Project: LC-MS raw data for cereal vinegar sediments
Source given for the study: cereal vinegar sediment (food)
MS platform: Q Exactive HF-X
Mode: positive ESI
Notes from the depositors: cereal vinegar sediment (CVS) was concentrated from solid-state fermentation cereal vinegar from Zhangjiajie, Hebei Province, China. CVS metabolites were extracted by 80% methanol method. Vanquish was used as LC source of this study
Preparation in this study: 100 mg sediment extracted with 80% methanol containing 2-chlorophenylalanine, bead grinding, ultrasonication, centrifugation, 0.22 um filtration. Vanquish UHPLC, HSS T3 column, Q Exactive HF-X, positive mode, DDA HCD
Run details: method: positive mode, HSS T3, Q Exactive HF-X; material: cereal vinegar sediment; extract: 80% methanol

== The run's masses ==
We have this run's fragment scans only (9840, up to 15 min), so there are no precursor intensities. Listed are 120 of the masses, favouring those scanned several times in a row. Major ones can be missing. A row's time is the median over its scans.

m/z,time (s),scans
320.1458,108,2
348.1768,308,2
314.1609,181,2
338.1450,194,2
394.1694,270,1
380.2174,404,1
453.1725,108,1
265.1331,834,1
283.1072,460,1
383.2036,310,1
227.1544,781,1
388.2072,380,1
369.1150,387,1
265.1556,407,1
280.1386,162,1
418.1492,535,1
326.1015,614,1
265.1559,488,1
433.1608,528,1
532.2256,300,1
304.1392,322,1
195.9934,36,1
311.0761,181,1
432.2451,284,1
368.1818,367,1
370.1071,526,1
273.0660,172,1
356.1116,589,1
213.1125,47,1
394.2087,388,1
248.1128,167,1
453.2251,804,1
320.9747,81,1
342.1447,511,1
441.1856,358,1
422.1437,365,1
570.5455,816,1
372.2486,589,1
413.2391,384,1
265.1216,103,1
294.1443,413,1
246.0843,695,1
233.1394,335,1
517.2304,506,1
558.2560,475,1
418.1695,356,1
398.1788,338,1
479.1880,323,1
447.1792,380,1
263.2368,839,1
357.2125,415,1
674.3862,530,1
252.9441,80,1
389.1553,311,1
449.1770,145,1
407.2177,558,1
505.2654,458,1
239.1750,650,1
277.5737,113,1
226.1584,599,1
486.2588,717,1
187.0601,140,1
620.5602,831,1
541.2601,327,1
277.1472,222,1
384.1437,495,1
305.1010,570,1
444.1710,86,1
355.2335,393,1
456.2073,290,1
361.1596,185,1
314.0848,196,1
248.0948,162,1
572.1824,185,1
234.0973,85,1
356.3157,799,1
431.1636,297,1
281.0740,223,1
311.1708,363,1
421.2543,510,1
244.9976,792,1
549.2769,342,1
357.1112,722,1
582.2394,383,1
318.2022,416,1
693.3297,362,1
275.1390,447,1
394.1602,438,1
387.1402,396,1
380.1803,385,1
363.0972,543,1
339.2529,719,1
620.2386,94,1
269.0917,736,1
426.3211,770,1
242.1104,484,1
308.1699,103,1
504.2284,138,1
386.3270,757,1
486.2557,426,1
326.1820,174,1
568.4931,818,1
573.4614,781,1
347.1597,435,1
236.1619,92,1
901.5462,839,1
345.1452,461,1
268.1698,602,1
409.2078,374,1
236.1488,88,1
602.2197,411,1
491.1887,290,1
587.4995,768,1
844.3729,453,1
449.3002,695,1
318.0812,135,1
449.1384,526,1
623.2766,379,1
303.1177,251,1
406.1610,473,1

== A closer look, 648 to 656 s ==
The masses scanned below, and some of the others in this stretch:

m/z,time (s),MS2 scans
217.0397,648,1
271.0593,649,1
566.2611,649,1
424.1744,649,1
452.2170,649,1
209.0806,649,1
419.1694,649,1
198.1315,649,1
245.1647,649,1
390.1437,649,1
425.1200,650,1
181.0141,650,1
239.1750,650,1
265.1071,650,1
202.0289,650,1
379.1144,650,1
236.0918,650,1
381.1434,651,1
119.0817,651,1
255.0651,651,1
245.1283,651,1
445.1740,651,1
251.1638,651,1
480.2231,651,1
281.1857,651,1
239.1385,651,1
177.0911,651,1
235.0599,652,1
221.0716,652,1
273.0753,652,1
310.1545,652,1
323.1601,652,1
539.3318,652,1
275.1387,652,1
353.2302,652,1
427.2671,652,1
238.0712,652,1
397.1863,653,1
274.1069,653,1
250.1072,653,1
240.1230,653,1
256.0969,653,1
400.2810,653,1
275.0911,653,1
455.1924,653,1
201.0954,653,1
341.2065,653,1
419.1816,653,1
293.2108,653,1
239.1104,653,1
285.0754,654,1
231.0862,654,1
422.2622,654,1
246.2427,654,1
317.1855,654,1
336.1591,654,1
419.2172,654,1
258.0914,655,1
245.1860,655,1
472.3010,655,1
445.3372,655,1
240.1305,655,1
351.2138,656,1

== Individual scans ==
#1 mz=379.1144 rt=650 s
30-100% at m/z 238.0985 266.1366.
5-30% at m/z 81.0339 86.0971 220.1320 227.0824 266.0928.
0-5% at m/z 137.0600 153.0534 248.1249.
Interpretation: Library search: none. No formula scored well. Small ions: 86.0971 C5H12N+, 81.0339 C5H5O+.

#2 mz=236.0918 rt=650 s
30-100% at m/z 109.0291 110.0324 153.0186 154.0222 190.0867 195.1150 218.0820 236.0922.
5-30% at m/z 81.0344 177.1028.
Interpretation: Ion formula probably C12H14NO4+.

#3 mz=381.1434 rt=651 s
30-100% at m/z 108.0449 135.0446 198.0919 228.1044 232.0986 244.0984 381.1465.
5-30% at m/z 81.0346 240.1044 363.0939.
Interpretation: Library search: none. No formula scored well. Small ions: 108.0449 C6H6NO+.

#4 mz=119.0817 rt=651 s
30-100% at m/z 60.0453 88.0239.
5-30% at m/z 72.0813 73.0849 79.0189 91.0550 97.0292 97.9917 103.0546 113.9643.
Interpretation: Ion formula probably C4H11N2O2+. Another ion of the same compound would help confirm this.

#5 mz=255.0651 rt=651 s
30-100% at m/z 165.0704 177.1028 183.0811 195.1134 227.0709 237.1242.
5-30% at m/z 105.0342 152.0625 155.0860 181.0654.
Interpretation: Likely formula C15H10O4 ([M+H]+, ion C15H11O4+). Confidence 0.87.
Assigned peaks: 227.0709 C14H11O3+ loss of CO; 183.0811 C13H11O+ loss of C2O3; 181.0654 C13H9O+ loss of C2H2O3; 165.0704 C13H9+ loss of C2H2O4; 155.0860 C12H11+ loss of C3O4; 152.0625 C12H8+•; 105.0342 C7H5O+ loss of C8H6O3

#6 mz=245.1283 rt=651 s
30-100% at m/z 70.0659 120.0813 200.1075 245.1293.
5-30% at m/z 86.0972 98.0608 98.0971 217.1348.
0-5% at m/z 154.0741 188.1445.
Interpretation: Ion formula C14H17N2O2+; adduct and structure open. Confidence 1.00.
Assigned peaks: 245.1293 C14H17N2O2+ (precursor); 217.1348 C13H17N2O+ loss of CO; 200.1075 C13H14NO+ loss of CH3NO; 120.0813 C8H10N+ loss of C6H7NO2; 98.0971 C6H12N+ loss of C8H5NO2; 98.0608 C5H8NO+ loss of C9H9NO; 86.0972 C5H12N+ loss of C9H5NO2; 70.0659 C4H8N+ loss of C10H9NO2

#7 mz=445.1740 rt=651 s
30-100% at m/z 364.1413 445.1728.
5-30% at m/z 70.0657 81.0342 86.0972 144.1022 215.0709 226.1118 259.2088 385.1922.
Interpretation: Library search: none. No formula scored well. Small ions: 144.1022 C7H14NO2+, 86.0972 C5H12N+, 81.0342 C5H5O+, 70.0657 C4H8N+. Possible markers: 86.0972 (leucine or isoleucine immonium), 70.0657 (proline immonium).

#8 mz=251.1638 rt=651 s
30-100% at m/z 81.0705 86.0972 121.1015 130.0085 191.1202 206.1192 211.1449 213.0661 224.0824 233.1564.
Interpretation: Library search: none. No formula scored well. Small ions: 121.1015 C9H13+, 86.0972 C5H12N+, 81.0705 C6H9+. Possible markers: 86.0972 (leucine or isoleucine immonium).

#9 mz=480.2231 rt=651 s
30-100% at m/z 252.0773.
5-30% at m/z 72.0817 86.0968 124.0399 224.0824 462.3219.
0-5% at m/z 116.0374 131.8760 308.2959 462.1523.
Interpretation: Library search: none. No formula scored well. Small ions: 124.0399 C6H6NO2+, 86.0968 C5H12N+.

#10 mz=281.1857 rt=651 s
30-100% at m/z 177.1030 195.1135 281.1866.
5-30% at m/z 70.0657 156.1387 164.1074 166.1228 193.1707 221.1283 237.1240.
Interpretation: Ion formula C15H25N2O3+; adduct and structure open. Confidence 0.96.
Assigned peaks: 281.1866 C15H25N2O3+ (precursor); 237.1240 C12H17N2O3+ loss of C3H8; 195.1135 C10H15N2O2+ loss of C5H10O; 193.1707 C12H21N2+ loss of C3H4O3; 177.1030 C10H13N2O+ loss of C5H12O2; 166.1228 C10H16NO+ loss of C5H9NO2; 164.1074 C10H14NO+ loss of C5H11NO2; 156.1387 C9H18NO+ loss of C6H7NO2; 70.0657 C4H8N+

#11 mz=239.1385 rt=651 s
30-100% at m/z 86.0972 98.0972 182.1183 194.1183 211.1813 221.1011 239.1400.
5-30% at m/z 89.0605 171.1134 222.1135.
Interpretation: Likely formula C12H18N2O3 ([M+H]+, ion C12H19N2O3+). Confidence 0.85.
Assigned peaks: 239.1400 C12H19N2O3+ (precursor); 222.1135 C12H16NO3+ loss of NH3; 194.1183 C11H16NO2+ loss of CH3NO; 182.1183 C10H16NO2+ loss of C2H3NO; 171.1134 C8H15N2O2+ loss of C4H4O; 98.0972 C6H12N+ loss of C6H7NO3; 86.0972 C5H12N+ loss of C7H7NO3

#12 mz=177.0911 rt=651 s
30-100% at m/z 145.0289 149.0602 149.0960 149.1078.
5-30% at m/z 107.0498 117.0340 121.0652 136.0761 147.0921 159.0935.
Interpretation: Ion formula probably C11H13O2+.

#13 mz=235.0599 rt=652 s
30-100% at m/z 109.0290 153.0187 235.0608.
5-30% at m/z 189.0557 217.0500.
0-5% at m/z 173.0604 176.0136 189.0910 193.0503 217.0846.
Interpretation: Likely formula C12H10O5 ([M+H]+, ion C12H11O5+). Confidence 0.96.
Assigned peaks: 235.0608 C12H11O5+ (precursor); 217.0500 C12H9O4+ loss of H2O; 193.0503 C10H9O4+ loss of C2H2O; 189.0557 C11H9O3+ loss of CH2O2; 173.0604 C11H9O2+ loss of CH2O3; 153.0187 C7H5O4+ loss of C5H6O; 109.0290 C6H5O2+ loss of C6H6O3

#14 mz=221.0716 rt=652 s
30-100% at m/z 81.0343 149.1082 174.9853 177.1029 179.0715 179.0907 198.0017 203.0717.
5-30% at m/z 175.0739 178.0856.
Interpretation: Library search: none. No formula scored well. Small ions: 81.0343 C5H5O+.

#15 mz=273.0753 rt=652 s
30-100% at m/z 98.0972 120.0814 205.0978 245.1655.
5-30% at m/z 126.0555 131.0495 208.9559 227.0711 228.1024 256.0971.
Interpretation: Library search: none. No formula scored well. Precursor loses CH2O2 to 227.0711. Small ions: 126.0555 C6H8NO2+, 120.0814 C8H10N+, 98.0972 C6H12N+. Possible markers: 120.0814 (phenylalanine immonium).

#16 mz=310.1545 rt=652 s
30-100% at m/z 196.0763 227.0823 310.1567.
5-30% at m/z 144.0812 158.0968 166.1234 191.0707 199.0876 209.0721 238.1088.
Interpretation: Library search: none. Formula candidates: C18H20N3O2+, score 0.59. Top candidate: [M+H]+ of C18H19N3O2. Under C18H20N3O2+: assigned ions: 227.0823 C13H11N2O2+, 209.0721 C13H9N2O+, 199.0876 C12H11N2O+, 196.0763 C13H10NO+, 166.1234 C10H16NO+, 158.0968 C11H12N+, 144.0812 C10H10N+.

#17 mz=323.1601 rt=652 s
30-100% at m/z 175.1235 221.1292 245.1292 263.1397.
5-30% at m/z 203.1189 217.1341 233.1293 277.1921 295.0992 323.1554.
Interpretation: Ion formula C16H23N2O5+; adduct and structure open. Confidence 0.99.
Assigned peaks: 263.1397 C14H19N2O3+ loss of C2H4O2; 245.1292 C14H17N2O2+ loss of C2H6O3; 233.1293 C13H17N2O2+ loss of C3H6O3; 221.1292 C12H17N2O2+ loss of C4H6O3; 217.1341 C13H17N2O+ loss of C3H6O4; 203.1189 C12H15N2O+ loss of C4H8O4; 175.1235 C11H15N2+ loss of C5H8O5

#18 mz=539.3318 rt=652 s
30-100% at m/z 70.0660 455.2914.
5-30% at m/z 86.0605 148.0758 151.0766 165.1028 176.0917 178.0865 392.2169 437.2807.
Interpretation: Ion formula probably C28H47N2O8+. Confidence 0.77.
Assigned peaks: 455.2914 C27H39N2O4+; 437.2807 C27H37N2O3+; 178.0865 C10H12NO2+; 176.0917 C7H14NO4+; 165.1028 C9H13N2O+; 151.0766 C9H11O2+; 148.0758 C9H10NO+; 86.0605 C4H8NO+; 70.0660 C4H8N+

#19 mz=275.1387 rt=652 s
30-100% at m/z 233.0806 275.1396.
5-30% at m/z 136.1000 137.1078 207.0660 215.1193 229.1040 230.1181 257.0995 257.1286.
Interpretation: Ion formula probably C15H19N2O3+. The call may need more than this one scan. Confidence 0.57.
Assigned peaks: 275.1396 C15H19N2O3+ (precursor); 230.1181 C14H16NO2+ loss of CH3NO; 215.1193 C13H15N2O+ loss of C2H4O2; 137.1078 C8H13N2+ loss of C7H6O3; 136.1000 C8H12N2+•

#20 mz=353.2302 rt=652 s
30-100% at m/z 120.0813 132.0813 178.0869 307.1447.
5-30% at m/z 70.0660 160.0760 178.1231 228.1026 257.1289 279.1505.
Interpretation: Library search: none. No formula scored well. Small ions: 160.0760 C10H10NO+, 132.0813 C9H10N+, 120.0813 C8H10N+. Possible markers: 120.0813 (phenylalanine immonium).

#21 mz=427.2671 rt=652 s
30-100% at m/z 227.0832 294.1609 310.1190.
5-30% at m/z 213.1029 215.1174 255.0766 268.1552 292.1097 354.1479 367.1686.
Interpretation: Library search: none. No formula scored well.

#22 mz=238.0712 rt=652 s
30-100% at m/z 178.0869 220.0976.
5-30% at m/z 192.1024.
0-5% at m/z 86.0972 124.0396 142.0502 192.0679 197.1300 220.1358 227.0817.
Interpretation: Ion formula probably C11H12NO5+. This scan alone may not settle the call.

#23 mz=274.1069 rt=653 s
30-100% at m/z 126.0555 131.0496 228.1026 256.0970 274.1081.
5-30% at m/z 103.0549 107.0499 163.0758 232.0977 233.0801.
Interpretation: Likely formula C15H15NO4 ([M+H]+, ion C15H16NO4+). Confidence 0.95.
Assigned peaks: 274.1081 C15H16NO4+ (precursor); 232.0977 C13H14NO3+ loss of C2H2O; 228.1026 C14H14NO2+ loss of CH2O2; 163.0758 C10H11O2+ loss of C5H5NO2; 131.0496 C9H7O+ loss of C6H9NO3; 126.0555 C6H8NO2+ loss of C9H8O2; 107.0499 C7H7O+ loss of C8H9NO3; 103.0549 C8H7+ loss of C7H9NO4

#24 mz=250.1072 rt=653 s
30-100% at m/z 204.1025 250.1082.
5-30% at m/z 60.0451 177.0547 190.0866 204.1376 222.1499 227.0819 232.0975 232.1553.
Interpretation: Ion formula C13H16NO4+; adduct and structure open. Confidence 0.97.
Assigned peaks: 250.1082 C13H16NO4+ (precursor); 232.0975 C13H14NO3+ loss of H2O; 204.1025 C12H14NO2+ loss of CH2O2; 190.0866 C11H12NO2+ loss of C2H4O2; 177.0547 C10H9O3+ loss of C3H7NO; 60.0451 C2H6NO+ loss of C11H10O3

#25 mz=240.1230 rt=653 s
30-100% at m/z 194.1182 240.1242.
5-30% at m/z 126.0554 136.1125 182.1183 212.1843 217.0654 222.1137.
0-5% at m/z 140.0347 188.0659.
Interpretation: Likely formula C12H17NO4 ([M+H]+, ion C12H18NO4+). Confidence 0.95.
Assigned peaks: 240.1242 C12H18NO4+ (precursor); 222.1137 C12H16NO3+ loss of H2O; 194.1182 C11H16NO2+ loss of CH2O2; 182.1183 C10H16NO2+ loss of C2H2O2; 140.0347 C6H6NO3+ loss of C6H12O; 136.1125 C9H14N+ loss of C3H4O4; 126.0554 C6H8NO2+ loss of C6H10O2

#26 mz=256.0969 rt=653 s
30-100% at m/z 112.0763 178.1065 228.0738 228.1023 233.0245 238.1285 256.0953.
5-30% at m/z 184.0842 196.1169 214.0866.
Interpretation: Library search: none. No formula scored well. Precursor loses CO to 228.1023, C2H2O to 214.0866. Small ions: 112.0763 C6H10NO+.

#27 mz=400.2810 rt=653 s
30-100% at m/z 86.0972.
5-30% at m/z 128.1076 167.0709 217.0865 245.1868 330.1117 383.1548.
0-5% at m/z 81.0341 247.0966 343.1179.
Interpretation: Likely formula C20H37N3O5 ([M+H]+, ion C20H38N3O5+). Another ion of the same compound would help confirm this. Confidence 0.90.
Assigned peaks: 245.1868 C12H25N2O3+ loss of C8H13NO2; 217.0865 C13H13O3+; 167.0709 C9H11O3+; 128.1076 C7H14NO+; 86.0972 C5H12N+; 81.0341 C5H5O+

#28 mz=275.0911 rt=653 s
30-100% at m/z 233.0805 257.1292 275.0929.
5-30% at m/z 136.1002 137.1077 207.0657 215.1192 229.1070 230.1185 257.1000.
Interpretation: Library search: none. No formula scored well. Precursor loses C2H2O to 233.0805. Small ions: 137.1077 C8H13N2+.

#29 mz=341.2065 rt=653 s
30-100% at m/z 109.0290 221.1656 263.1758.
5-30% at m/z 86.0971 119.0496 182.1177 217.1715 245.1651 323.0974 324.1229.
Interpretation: Ion formula probably C17H29N2O5+. Confidence 0.56.
Assigned peaks: 263.1758 C15H23N2O2+ loss of C2H6O3; 245.1651 C15H21N2O+; 221.1656 C13H21N2O+ loss of C4H8O4; 217.1715 C14H21N2+ loss of C3H8O5; 182.1177 C10H16NO2+ loss of C7H13NO3; 119.0496 C8H7O+; 109.0290 C6H5O2+; 86.0971 C5H12N+

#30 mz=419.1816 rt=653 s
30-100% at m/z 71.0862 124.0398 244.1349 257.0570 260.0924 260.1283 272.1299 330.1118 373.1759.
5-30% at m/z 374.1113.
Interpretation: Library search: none. No formula scored well. Small ions: 124.0398 C6H6NO2+, 71.0862 C5H11+.

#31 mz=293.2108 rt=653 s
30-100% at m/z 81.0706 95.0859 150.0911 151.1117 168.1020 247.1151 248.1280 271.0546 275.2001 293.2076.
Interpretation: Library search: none. No formula scored well. Small ions: 95.0859 C7H11+, 81.0706 C6H9+.

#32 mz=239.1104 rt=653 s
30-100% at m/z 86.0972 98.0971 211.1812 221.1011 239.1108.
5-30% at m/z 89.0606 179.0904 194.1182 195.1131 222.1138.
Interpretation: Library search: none. No formula scored well. Precursor loses H2O to 221.1011, C2H4O2 to 179.0904. Small ions: 89.0606 C4H9O2+, 86.0972 C5H12N+. Possible markers: 89.0606 (polyethylene glycol unit), 86.0972 (leucine or isoleucine immonium).

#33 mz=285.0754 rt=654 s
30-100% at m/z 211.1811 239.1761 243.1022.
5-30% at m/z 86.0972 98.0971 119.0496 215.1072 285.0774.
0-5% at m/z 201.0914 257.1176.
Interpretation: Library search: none. No formula scored well. Small ions: 98.0971 C6H12N+, 86.0972 C5H12N+.

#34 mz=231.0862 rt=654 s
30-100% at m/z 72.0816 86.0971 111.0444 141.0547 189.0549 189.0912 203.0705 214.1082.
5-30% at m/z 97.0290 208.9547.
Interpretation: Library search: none. No formula scored well. Small ions: 111.0444 C6H7O2+, 97.0290 C5H5O2+, 72.0816 C4H10N+.

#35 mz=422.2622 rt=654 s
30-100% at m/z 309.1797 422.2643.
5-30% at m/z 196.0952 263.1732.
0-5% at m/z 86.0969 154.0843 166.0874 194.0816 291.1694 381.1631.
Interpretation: Comes out with scan 27, and together they fit one molecule, C20H37N3O5, as [M+H]+ there and [M+Na]+ here. That would make the ion C20H37N3NaO5+.
Assigned peaks: 422.2643 C20H37N3NaO5+ (precursor); 309.1797 C14H26N2NaO4+ loss of C6H11NO; 291.1694 C14H24N2NaO3+ loss of C6H13NO2; 263.1732 C13H24N2NaO2+ loss of C7H13NO3; 196.0952 C8H15NNaO3+; 154.0843 C6H13NNaO2+

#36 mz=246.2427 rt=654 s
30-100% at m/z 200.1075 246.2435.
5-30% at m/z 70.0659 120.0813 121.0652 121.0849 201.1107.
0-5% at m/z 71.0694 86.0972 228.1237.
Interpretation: Ion formula probably C14H32NO2+.

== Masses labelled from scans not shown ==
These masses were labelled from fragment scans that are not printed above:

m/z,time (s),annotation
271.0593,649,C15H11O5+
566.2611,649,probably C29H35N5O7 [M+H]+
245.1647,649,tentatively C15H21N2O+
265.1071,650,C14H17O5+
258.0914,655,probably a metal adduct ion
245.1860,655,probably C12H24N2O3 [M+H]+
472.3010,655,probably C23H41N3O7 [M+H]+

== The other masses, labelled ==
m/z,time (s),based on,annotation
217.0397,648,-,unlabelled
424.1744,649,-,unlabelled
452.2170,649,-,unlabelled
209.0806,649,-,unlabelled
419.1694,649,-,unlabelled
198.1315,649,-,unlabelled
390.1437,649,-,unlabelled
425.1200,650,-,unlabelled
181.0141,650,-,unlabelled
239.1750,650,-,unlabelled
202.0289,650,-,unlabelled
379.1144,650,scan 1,unlabelled
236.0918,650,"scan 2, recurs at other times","tentatively C12H14NO4+ (perhaps background, or a peak's tail)"
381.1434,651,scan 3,unlabelled
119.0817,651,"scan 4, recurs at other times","tentatively C4H11N2O2+ (perhaps background, or a peak's tail)"
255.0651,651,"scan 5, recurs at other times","probably C15H10O4 [M+H]+ (perhaps background, or a peak's tail)"
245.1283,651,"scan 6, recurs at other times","C14H17N2O2+ (perhaps background, or a peak's tail)"
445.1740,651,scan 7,unlabelled
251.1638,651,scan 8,unlabelled
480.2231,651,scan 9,unlabelled
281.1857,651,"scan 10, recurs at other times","C15H25N2O3+ (perhaps background, or a peak's tail)"
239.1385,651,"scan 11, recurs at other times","probably C12H18N2O3 [M+H]+ (perhaps background, or a peak's tail)"
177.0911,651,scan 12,tentatively C11H13O2+
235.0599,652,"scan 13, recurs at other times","probably C12H10O5 [M+H]+ (perhaps background, or a peak's tail)"
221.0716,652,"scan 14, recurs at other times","unlabelled (perhaps background, or a peak's tail)"
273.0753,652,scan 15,unlabelled
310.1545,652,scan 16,unlabelled
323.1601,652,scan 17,C16H23N2O5+
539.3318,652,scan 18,tentatively C28H47N2O8+
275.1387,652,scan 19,tentatively C15H19N2O3+
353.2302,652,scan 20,unlabelled
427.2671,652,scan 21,unlabelled
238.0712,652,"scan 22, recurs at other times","tentatively C11H12NO5+ (perhaps background, or a peak's tail)"
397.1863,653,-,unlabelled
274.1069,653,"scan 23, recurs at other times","probably C15H15NO4 [M+H]+ (perhaps background, or a peak's tail)"
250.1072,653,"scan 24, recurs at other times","C13H16NO4+ (perhaps background, or a peak's tail)"
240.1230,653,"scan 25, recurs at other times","probably C12H17NO4 [M+H]+ (perhaps background, or a peak's tail)"
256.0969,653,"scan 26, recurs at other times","unlabelled (perhaps background, or a peak's tail)"
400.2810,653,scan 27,probably C20H37N3O5 [M+H]+
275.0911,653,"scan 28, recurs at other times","unlabelled (perhaps background, or a peak's tail)"
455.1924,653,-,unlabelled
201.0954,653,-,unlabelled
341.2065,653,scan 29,tentatively C17H29N2O5+
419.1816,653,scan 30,unlabelled
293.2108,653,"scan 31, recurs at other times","unlabelled (perhaps background, or a peak's tail)"
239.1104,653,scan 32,unlabelled
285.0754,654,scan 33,unlabelled
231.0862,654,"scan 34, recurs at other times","unlabelled (perhaps background, or a peak's tail)"
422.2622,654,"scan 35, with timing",probably [M+Na]+ of the molecule that gives 400.2810 (C20H37N3O5)
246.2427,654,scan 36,tentatively C14H32NO2+
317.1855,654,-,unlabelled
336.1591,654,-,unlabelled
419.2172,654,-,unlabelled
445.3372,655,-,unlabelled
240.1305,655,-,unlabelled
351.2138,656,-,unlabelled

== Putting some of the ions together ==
- At 653 s, 2 masses probably come from one molecule, C20H37N3O5: 400.2810 [M+H]+ and 422.2622 [M+Na]+.